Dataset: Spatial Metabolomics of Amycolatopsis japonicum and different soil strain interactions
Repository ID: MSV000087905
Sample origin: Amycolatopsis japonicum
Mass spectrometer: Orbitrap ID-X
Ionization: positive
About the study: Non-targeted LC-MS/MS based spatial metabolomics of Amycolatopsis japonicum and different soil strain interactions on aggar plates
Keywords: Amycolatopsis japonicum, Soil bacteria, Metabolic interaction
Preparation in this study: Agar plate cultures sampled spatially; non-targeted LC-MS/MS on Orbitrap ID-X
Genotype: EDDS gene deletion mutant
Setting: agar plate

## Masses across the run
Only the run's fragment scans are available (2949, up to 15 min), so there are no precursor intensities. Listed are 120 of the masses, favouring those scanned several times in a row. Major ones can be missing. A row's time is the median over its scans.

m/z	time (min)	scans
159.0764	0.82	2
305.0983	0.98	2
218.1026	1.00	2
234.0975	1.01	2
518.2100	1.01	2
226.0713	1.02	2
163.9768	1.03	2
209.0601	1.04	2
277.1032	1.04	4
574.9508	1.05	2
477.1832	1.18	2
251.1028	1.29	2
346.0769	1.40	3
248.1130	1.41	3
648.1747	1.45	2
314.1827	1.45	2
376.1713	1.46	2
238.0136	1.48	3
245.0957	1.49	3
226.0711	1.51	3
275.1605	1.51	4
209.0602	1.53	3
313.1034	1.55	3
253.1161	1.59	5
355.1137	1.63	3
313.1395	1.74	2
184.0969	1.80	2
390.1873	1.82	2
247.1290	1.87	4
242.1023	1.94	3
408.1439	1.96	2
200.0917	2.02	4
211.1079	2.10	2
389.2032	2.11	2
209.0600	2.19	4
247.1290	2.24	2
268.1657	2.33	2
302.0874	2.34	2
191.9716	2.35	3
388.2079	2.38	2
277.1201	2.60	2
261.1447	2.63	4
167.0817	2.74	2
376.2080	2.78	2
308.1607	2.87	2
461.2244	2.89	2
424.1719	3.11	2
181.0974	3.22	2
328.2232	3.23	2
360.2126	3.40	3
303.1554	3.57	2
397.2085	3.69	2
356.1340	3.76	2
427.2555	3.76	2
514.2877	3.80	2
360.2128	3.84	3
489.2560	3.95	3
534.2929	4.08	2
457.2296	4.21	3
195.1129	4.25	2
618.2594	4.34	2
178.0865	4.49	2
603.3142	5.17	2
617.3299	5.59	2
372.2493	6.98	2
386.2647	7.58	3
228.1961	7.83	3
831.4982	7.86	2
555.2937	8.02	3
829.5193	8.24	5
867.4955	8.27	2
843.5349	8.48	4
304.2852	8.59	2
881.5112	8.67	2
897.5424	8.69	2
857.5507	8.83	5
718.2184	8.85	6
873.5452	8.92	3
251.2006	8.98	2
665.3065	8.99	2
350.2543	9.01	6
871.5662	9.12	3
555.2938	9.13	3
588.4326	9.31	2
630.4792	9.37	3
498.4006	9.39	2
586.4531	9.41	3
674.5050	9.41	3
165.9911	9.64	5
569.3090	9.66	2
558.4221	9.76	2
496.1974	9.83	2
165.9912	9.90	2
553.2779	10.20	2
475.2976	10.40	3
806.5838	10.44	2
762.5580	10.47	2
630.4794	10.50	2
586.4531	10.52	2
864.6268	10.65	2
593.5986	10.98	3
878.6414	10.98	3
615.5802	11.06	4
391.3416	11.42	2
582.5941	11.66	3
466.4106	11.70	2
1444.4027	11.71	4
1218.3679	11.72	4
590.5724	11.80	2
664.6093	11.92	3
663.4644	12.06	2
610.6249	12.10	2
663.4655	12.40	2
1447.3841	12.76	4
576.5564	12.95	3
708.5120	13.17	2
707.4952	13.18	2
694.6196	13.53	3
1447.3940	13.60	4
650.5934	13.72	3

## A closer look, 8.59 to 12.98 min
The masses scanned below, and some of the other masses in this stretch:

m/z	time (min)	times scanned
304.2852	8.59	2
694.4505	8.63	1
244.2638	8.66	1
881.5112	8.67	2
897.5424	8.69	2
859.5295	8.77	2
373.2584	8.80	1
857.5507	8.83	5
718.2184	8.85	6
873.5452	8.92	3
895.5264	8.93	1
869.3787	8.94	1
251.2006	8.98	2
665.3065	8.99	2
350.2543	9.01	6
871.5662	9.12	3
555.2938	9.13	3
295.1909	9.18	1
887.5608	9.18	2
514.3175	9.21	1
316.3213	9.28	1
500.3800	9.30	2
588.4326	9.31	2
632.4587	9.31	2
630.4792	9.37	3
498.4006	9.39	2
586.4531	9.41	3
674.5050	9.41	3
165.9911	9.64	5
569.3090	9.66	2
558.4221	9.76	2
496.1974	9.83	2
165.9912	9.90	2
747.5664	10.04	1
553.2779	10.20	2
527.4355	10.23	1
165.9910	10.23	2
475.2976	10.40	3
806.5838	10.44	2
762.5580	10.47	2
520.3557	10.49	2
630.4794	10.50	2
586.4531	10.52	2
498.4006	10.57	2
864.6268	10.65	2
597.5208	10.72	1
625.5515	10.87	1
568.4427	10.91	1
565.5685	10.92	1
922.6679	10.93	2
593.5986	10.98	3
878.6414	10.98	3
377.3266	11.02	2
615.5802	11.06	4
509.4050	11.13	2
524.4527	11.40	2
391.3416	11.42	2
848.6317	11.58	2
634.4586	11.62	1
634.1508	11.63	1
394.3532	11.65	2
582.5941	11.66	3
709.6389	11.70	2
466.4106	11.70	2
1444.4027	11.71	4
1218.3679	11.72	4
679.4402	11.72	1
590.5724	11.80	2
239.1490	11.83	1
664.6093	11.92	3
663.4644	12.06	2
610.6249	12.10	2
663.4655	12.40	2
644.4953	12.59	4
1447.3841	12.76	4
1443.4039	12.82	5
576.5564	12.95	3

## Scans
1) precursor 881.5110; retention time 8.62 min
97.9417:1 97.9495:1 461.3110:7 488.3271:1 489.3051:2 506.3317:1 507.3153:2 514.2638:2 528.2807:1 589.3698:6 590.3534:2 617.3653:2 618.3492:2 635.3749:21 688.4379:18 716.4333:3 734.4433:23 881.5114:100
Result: C43H70N8NaO10+; most likely C43H70N8O10 as [M+Na]+. No structure assigned. This ion alone may not settle the call.

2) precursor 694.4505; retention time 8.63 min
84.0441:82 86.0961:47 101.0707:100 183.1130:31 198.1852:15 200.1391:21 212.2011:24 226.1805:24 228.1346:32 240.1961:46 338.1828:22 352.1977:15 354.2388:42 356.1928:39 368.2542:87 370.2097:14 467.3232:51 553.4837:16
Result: Tentative composition C34H60N7O8+.
Peak formulas, by exact mass: 84.0441: C4H6NO+; 86.0961: C5H12N+; 101.0707: C4H9N2O+; 183.1130: C9H15N2O2+; 198.1852: C12H24NO+; 200.1391: C9H18N3O2+; 212.2011: C13H26NO+; 226.1805: C13H24NO2+; 228.1346: C10H18N3O3+; 240.1961: C14H26NO2+; 338.1828: C15H24N5O4+; 352.1977: C16H26N5O4+; 356.1928: C15H26N5O5+; 467.3232: C24H43N4O5+

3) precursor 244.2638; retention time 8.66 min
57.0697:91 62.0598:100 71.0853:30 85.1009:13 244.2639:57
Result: C15H34NO+; most likely C15H33NO as [M+H]+. No structure assigned.
Peak formulas, by exact mass: 57.0697: C4H9+; 62.0598: C2H8NO+; 71.0853: C5H11+; 85.1009: C6H13+; 244.2639: C15H34NO+ (precursor)
Chance of each structure for C15H33NO [M+H]+: 2-(tridecan-2-ylamino)ethanol, CCCCCCCCCCCC(C)NCCO 0.16; none of these 0.84

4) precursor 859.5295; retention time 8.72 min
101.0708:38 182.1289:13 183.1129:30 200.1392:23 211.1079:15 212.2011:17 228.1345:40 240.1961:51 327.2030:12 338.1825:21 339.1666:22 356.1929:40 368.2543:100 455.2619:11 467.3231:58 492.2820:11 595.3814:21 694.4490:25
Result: C43H71N8O10+; most likely C43H70N8O10 as [M+H]+. No structure assigned.
Peak formulas, by exact mass: 101.0708: C4H9N2O+; 182.1289: C9H16N3O+; 183.1129: C9H15N2O2+; 200.1392: C9H18N3O2+; 211.1079: C10H15N2O3+; 212.2011: C13H26NO+; 228.1345: C10H18N3O3+; 240.1961: C14H26NO2+; 338.1825: C15H24N5O4+; 356.1929: C15H26N5O5+; 492.2820: C24H38N5O6+; 694.4490: C34H60N7O8+

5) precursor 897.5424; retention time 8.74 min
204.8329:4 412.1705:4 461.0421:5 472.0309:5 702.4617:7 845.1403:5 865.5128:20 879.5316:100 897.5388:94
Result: Losses from the precursor: H2O to 879.5316, CH4O to 865.5128.

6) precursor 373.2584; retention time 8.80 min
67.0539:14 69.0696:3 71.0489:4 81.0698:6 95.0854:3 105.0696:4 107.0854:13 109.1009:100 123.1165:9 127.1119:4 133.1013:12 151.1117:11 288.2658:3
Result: Composition C20H37O6+; not identified further.
Peak formulas, by exact mass: 67.0539: C5H7+; 81.0698: C6H9+; 107.0854: C8H11+; 109.1009: C8H13+; 123.1165: C9H15+; 133.1013: C10H13+; 151.1117: C10H15O+
Chance of each structure: verbalactone, CCCCCC1CC(O)CC(=O)OC(CCCCC)CC(O)CC(=O)O1 as [M+H]+ 0.09; 4-Hydroxy-10-methyl-2-oxecanone, CC1CCCCCC(O)CC(=O)O1 as [2M+H]+ 0.04; 4-hydroxy-6-(3-methylbutyl)oxan-2-one, CC(C)CCC1CC(O)CC(=O)O1 as [2M+H]+ 0.04; 4-hydroxy-6-pentyloxan-2-one, CCCCCC1CC(O)CC(=O)O1 as [2M+H]+ 0.03; none of these 0.80

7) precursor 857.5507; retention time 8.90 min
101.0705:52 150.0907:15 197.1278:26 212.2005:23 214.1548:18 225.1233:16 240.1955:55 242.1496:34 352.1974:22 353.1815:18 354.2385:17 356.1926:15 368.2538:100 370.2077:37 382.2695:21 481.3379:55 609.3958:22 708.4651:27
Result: Tentatively CCCCCCCC(=O)NC(C(=O)NC(CCC(N)=O)C(=O)NC(C(=O)NC(CCC(N)=O)C(=O)NC(C(=O)NC(C=O)Cc1ccccc1)C(C)C)C(C)CC)C(C)CC or a related isomer (C44H72N8O9, [M+H]+).
Peak formulas, by exact mass: 101.0705: C4H9N2O+; 150.0907: C9H12NO+; 197.1278: C10H17N2O2+; 212.2005: C13H26NO+; 214.1548: C10H20N3O2+; 225.1233: C11H17N2O3+; 240.1955: C14H26NO2+; 242.1496: C11H20N3O3+; 352.1974: C16H26N5O4+; 353.1815: C16H25N4O5+; 356.1926: C15H26N5O5+; 368.2538: C19H34N3O4+; 382.2695: C20H36N3O4+; 609.3958: C30H53N6O7+; 708.4651: C35H62N7O8+

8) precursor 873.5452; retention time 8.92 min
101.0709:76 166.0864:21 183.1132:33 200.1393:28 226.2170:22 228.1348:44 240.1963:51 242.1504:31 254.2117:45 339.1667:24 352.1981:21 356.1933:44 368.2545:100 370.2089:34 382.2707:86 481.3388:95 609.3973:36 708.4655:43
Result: Tentatively CCCCCCCC(=O)NC(C(=O)NC(CCC(N)=O)C(=O)NC(C(=O)NC(CCC(N)=O)C(=O)NC(C(=O)NC(Cc1ccccc1)C(=O)O)C(C)C)C(C)CC)C(C)CC or a related isomer (C44H72N8O10, [M+H]+).
Peak formulas, by exact mass: 101.0709: C4H9N2O+; 166.0864: C9H12NO2+; 183.1132: C9H15N2O2+; 200.1393: C9H18N3O2+; 226.2170: C14H28NO+; 228.1348: C10H18N3O3+; 240.1963: C14H26NO2+; 242.1504: C11H20N3O3+; 254.2117: C15H28NO2+; 352.1981: C16H26N5O4+; 356.1933: C15H26N5O5+; 370.2089: C16H28N5O5+
Chance of each structure for C44H72N8O10 [M+H]+: CCCCCCCC(=O)NC(C(=O)NC(CCC(N)=O)C(=O)NC(C(=O)NC(CCC(N)=O)C(=O)NC(C(=O)NC(Cc1ccccc1)C(=O)O)C(C)C)C(C)CC)C(C)CC 0.12; none of these 0.88

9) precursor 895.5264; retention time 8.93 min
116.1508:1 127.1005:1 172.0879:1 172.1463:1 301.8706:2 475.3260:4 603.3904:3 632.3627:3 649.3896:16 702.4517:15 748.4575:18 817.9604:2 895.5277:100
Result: Comes out with scan 8, and together they fit one molecule, C44H72N8O10, as [M+H]+ there and [M+Na]+ here. Tentatively CCCCCCCC(=O)NC(C(=O)NC(CCC(N)=O)C(=O)NC(C(=O)NC(CCC(N)=O)C(=O)NC(C(=O)NC(Cc1ccccc1)C(=O)O)C(C)C)C(C)CC)C(C)CC or a related isomer (C44H72N8O10, [M+Na]+). This ion alone may not settle the call.

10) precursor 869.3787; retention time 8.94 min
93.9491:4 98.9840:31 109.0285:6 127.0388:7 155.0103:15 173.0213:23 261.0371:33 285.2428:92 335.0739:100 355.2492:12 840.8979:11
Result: By mass alone: 127.0388 C6H7O3+, 109.0285 C6H5O2+.

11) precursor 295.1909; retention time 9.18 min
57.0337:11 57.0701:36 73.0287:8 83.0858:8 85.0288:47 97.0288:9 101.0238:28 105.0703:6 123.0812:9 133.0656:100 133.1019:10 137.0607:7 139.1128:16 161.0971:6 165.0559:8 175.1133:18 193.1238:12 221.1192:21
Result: Composition C17H27O4+; not identified further. A better scan would help confirm this.

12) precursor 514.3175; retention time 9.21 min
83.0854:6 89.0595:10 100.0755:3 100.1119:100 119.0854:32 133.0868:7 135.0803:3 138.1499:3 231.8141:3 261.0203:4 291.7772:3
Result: Tentative composition C30H44NO6+.
Peak formulas, by exact mass: 83.0854: C6H11+; 100.1119: C6H14N+; 119.0854: C9H11+

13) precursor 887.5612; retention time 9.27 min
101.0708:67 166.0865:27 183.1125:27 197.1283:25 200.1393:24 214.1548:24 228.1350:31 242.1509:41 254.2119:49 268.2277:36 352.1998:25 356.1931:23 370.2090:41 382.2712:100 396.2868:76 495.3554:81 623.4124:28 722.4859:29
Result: By mass alone: 166.0865 C9H12NO2+, 101.0708 C4H9N2O+.

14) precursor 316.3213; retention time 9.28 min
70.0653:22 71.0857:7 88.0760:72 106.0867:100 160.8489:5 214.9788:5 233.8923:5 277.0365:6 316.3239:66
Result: By mass alone: 88.0760 C4H10NO+, 71.0857 C5H11+, 70.0653 C4H8N+. Possible markers: 70.0653 (proline immonium).

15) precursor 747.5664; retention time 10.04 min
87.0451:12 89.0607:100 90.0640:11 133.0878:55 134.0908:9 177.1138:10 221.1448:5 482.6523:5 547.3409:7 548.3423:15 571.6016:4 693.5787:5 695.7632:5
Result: Tentative composition C37H80NO13+. The selected precursor is its M+1 isotope peak.

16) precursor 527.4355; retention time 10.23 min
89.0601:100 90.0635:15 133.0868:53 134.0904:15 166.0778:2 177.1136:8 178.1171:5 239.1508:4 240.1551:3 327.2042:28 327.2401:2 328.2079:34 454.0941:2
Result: Tentative composition C27H60NO8+. The selected precursor is its M+1 isotope peak.

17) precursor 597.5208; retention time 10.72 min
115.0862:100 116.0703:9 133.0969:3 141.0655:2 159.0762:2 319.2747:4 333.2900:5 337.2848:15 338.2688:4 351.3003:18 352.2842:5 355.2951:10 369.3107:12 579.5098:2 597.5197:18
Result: C35H69N2O5+; most likely C35H68N2O5 as [M+H]+. No structure assigned. Likely class: Carboxylic acids and derivatives.
Peak formulas, by exact mass: 115.0862: C5H11N2O+; 116.0703: C5H10NO2+; 319.2747: C20H35N2O+; 337.2848: C20H37N2O2+; 338.2688: C20H36NO3+; 351.3003: C21H39N2O2+; 352.2842: C21H38NO3+; 355.2951: C20H39N2O3+; 369.3107: C21H41N2O3+; 597.5197: C35H69N2O5+ (precursor)
Chance of each structure for C35H68N2O5 [M+H]+: CCCCCCCCCCCCC(CC(=O)NC(CCCN)C(=O)O)OC(=O)CCCCCCCCCCCC(C)C (in silico) 0.10; CC(C)CCCCCCCCCCCC(=O)OC(CCCCCCCCCC(C)C)CC(=O)NC(CCCN)C(=O)O (in silico) 0.05; CCCCCCCCCCCCCCC(=O)OC(CCCCCCC)CCCCCCC(=O)NC(CCCN)C(=O)O 0.03; 5-amino-2-(9-undecanoyloxynonadecanoylamino)pentanoic acid, CCCCCCCCCCC(=O)OC(CCCCCCCCCC)CCCCCCCC(=O)NC(CCCN)C(=O)O 0.03; none of these 0.79

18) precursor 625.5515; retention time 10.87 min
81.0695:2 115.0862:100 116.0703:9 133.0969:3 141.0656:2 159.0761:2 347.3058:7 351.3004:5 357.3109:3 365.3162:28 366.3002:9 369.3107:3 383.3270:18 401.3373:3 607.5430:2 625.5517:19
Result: C37H73N2O5+; most likely C37H72N2O5 as [M+H]+. No structure assigned. Likely class: Carboxylic acids and derivatives.
Peak formulas, by exact mass: 115.0862: C5H11N2O+; 116.0703: C5H10NO2+; 351.3004: C21H39N2O2+; 365.3162: C22H41N2O2+; 366.3002: C22H40NO3+; 383.3270: C22H43N2O3+; 625.5517: C37H73N2O5+ (precursor)
Chance of each structure for C37H72N2O5 [M+H]+: Ornithine-containing lipid, CC(C)CCCCCCCCCCCC(=O)OC(CCCCCCCCCCCC(C)C)CC(=O)NC(CCCN)C(=O)O 0.14; CCCCCCCCCCCCCCCC(=O)OC(CCCCCCCC)CCCCCCC(=O)NC(CCCN)C(=O)O 0.04; none of these 0.82

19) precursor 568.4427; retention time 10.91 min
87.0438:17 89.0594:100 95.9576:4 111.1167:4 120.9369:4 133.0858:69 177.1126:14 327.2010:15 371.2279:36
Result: Tentative composition C29H62NO9+.
Peak formulas, by exact mass: 87.0438: C4H7O2+; 89.0594: C4H9O2+; 111.1167: C8H15+; 133.0858: C6H13O3+; 177.1126: C8H17O4+; 327.2010: C14H31O8+; 371.2279: C16H35O9+

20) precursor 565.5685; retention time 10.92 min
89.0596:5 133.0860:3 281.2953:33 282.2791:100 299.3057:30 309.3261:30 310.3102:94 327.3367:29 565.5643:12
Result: Tentatively N-[2-(hexadecanoylamino)ethyl]octadecanamide, CCCCCCCCCCCCCCCCCC(=O)NCCNC(=O)CCCCCCCCCCCCCCC or a related isomer (C36H72N2O2, [M+H]+). Likely class: Fatty Acyls.
Peak formulas, by exact mass: 281.2953: C18H37N2+; 282.2791: C18H36NO+; 299.3057: C18H39N2O+; 309.3261: C20H41N2+; 310.3102: C20H40NO+; 327.3367: C20H43N2O+; 565.5643: C36H73N2O2+ (precursor)
Chance of each structure for C36H72N2O2 [M+H]+: N-[2-(hexadecanoylamino)ethyl]octadecanamide, CCCCCCCCCCCCCCCCCC(=O)NCCNC(=O)CCCCCCCCCCCCCCC 0.43; none of these 0.57

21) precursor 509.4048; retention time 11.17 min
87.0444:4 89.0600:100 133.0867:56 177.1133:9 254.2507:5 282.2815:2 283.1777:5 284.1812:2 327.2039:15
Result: Tentative composition C27H57O8+. This ion alone may not settle the call.

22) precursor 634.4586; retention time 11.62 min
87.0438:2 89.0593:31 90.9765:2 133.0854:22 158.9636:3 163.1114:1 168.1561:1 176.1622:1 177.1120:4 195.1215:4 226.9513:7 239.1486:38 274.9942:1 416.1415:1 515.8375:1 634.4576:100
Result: By mass alone: 133.0854 C6H13O3+, 89.0593 C4H9O2+, 87.0438 C4H7O2+. Possible markers: 133.0854 (polyethylene glycol unit), 89.0593 (polyethylene glycol unit).

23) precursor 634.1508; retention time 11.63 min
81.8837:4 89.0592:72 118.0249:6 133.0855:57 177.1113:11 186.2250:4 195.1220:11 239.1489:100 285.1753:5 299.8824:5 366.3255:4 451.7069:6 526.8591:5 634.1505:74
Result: By mass alone: 133.0855 C6H13O3+, 89.0592 C4H9O2+. Possible markers: 133.0855 (polyethylene glycol unit), 89.0592 (polyethylene glycol unit).

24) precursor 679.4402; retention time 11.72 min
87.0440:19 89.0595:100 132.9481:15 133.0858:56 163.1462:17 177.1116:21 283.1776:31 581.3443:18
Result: Tentative composition C33H68KO11+. Likely class: Organooxygen compounds. This ion alone may not settle the call.
Peak formulas, by exact mass: 87.0440: C4H7O2+; 89.0595: C4H9O2+; 133.0858: C6H13O3+; 177.1116: C8H17O4+; 581.3443: C30H54KO8+

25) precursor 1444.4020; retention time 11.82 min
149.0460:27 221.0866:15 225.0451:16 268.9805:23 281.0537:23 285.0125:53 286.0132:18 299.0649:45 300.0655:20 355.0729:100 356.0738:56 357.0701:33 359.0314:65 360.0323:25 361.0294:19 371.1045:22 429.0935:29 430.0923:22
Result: By mass alone: 149.0460 C6H5N4O+.

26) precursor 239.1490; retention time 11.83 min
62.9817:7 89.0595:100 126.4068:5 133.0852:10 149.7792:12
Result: [M+H]+ of C10H22O6; best candidate, uncertain: pentaethylene glycol, OCCOCCOCCOCCOCCO.
Peak formulas, by exact mass: 89.0595: C4H9O2+; 133.0852: C6H13O3+
Chance of each structure for C10H22O6 [M+H]+: pentaethylene glycol, OCCOCCOCCOCCOCCO 0.68; none of these 0.32

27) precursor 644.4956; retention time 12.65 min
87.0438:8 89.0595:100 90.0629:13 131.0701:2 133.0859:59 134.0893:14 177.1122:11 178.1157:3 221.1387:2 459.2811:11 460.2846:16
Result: C32H70NO11+; most likely C32H66O11 as [M+NH4]+. No structure assigned. Likely class: Organooxygen compounds.
Peak formulas, by exact mass: 87.0438: C4H7O2+; 89.0595: C4H9O2+; 133.0859: C6H13O3+; 177.1122: C8H17O4+
Chance of each structure for C32H66O11 [M+NH4]+: CCCCCCCCCCCCOCCOCCOCCOCCOCCOCCOCCOCCOCCOCCO 0.37; CC(C)CC(C)CC(CC(C)C)OCCOCCOCCOCCOCCOCCOCCOCCOCCOCCO 0.06; CCCCCCCCCCC(C)OCCOCCOCCOCCOCCOCCOCCOCCOCCOCCO (in silico) 0.04; none of these 0.53

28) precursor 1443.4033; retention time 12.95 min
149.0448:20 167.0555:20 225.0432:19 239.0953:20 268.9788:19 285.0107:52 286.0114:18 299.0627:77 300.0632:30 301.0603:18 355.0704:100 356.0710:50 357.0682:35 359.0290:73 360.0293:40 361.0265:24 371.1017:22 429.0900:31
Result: Reads as siloxane background ion.

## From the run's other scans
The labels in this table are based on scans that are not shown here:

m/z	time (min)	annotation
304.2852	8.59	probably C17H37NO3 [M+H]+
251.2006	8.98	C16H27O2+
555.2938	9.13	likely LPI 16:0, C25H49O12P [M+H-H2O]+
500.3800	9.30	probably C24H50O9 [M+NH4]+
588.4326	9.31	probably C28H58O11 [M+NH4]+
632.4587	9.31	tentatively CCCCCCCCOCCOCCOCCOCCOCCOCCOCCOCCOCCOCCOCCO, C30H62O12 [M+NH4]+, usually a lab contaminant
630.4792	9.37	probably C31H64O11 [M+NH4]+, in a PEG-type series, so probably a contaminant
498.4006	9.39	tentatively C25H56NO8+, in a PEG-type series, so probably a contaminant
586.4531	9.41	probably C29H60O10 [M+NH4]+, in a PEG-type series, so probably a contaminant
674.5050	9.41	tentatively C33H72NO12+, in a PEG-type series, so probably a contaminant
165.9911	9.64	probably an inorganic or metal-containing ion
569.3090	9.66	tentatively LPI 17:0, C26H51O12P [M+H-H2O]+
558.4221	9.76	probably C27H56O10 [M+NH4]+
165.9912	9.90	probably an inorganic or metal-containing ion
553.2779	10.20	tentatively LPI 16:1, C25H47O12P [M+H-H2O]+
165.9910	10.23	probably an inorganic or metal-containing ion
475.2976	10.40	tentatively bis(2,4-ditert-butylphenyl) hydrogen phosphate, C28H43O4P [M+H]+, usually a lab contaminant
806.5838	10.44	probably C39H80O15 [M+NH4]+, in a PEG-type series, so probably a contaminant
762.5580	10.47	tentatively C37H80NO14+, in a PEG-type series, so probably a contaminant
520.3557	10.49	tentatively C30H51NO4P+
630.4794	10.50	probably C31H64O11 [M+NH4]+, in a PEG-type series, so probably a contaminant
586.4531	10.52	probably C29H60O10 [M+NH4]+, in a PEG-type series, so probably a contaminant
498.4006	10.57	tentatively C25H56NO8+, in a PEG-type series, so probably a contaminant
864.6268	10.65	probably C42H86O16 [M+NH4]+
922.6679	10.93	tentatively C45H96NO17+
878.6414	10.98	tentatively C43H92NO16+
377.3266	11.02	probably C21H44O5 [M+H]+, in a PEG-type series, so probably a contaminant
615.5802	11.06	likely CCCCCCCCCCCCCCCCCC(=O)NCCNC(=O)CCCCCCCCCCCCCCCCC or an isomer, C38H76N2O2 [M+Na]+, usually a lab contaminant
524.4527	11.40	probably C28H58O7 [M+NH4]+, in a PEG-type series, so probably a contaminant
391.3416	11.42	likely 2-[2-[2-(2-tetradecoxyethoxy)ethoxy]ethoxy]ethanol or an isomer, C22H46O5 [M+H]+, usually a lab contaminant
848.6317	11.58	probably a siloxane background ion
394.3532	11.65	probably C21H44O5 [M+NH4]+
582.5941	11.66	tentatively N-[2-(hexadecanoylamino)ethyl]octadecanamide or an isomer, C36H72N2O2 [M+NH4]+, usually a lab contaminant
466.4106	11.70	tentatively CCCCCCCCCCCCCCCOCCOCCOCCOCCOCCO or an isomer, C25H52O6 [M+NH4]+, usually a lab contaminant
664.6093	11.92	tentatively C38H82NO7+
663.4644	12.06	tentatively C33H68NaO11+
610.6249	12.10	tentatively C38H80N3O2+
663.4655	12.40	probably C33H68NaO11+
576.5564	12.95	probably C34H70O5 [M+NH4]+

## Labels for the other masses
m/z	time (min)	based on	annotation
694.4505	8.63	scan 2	tentatively C34H60N7O8+
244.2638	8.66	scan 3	probably C15H33NO [M+H]+
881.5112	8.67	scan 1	probably C43H70N8O10 [M+Na]+
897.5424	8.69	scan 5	unassigned
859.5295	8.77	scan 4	probably C43H70N8O10 [M+H]+
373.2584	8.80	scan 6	C20H37O6+
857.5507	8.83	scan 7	tentatively CCCCCCCC(=O)NC(C(=O)NC(CCC(N)=O)C(=O)NC(C(=O)NC(CCC(N)=O)C(=O)NC(C(=O)NC(C=O)Cc1ccccc1)C(C)C)C(C)CC)C(C)CC or an isomer, C44H72N8O9 [M+H]+
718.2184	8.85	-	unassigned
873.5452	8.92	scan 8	tentatively CCCCCCCC(=O)NC(C(=O)NC(CCC(N)=O)C(=O)NC(C(=O)NC(CCC(N)=O)C(=O)NC(C(=O)NC(Cc1ccccc1)C(=O)O)C(C)C)C(C)CC)C(C)CC or an isomer, C44H72N8O10 [M+H]+
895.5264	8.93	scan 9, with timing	probably [M+Na]+ of the molecule that gives 873.5452 (C44H72N8O10)
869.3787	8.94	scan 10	unassigned
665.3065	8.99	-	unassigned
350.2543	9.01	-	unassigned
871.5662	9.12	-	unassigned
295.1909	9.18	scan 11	probably C17H27O4+
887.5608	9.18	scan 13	unassigned
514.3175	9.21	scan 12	tentatively C30H44NO6+
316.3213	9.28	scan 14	unassigned
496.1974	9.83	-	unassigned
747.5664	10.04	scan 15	perhaps an isotope peak of C37H80NO13+
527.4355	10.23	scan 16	perhaps an isotope peak of C27H60NO8+
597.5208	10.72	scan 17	probably C35H68N2O5 [M+H]+
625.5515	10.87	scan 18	probably C37H72N2O5 [M+H]+
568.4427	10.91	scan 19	tentatively C29H62NO9+
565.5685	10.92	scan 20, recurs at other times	tentatively N-[2-(hexadecanoylamino)ethyl]octadecanamide or an isomer, C36H72N2O2 [M+H]+, usually a lab contaminant (perhaps background, or a peak's tail)
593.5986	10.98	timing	probably [M+H]+ of the molecule that gives 615.5802 (C38H76N2O2), usually a lab contaminant
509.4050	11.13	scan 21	tentatively C27H57O8+, in a PEG-type series, so probably a contaminant
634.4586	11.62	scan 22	unassigned
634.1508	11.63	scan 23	unassigned
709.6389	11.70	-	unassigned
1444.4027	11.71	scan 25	unassigned
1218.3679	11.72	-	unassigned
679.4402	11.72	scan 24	tentatively C33H68KO11+
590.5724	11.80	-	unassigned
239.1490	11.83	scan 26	tentatively pentaethylene glycol, C10H22O6 [M+H]+, usually a lab contaminant
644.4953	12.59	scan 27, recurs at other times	probably C32H66O11 [M+NH4]+ (perhaps background, or a peak's tail)
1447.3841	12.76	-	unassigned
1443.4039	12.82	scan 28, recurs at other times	probably a siloxane background ion (perhaps background, or a peak's tail)

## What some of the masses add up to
- At 8.92 min, 2 masses probably come from one molecule, tentatively CCCCCCCC(=O)NC(C(=O)NC(CCC(N)=O)C(=O)NC(C(=O)NC(CCC(N)=O)C(=O)NC(C(=O)NC(Cc1ccccc1)C(=O)O)C(C)C)C(C)CC)C(C)CC or an isomer (C44H72N8O10): 873.5452 [M+H]+ and 895.5264 [M+Na]+.
- At 11.06 min, 2 masses probably come from one molecule, likely CCCCCCCCCCCCCCCCCC(=O)NCCNC(=O)CCCCCCCCCCCCCCCCC or an isomer (C38H76N2O2), usually a lab contaminant: 615.5802 [M+Na]+ and 593.5986 [M+H]+.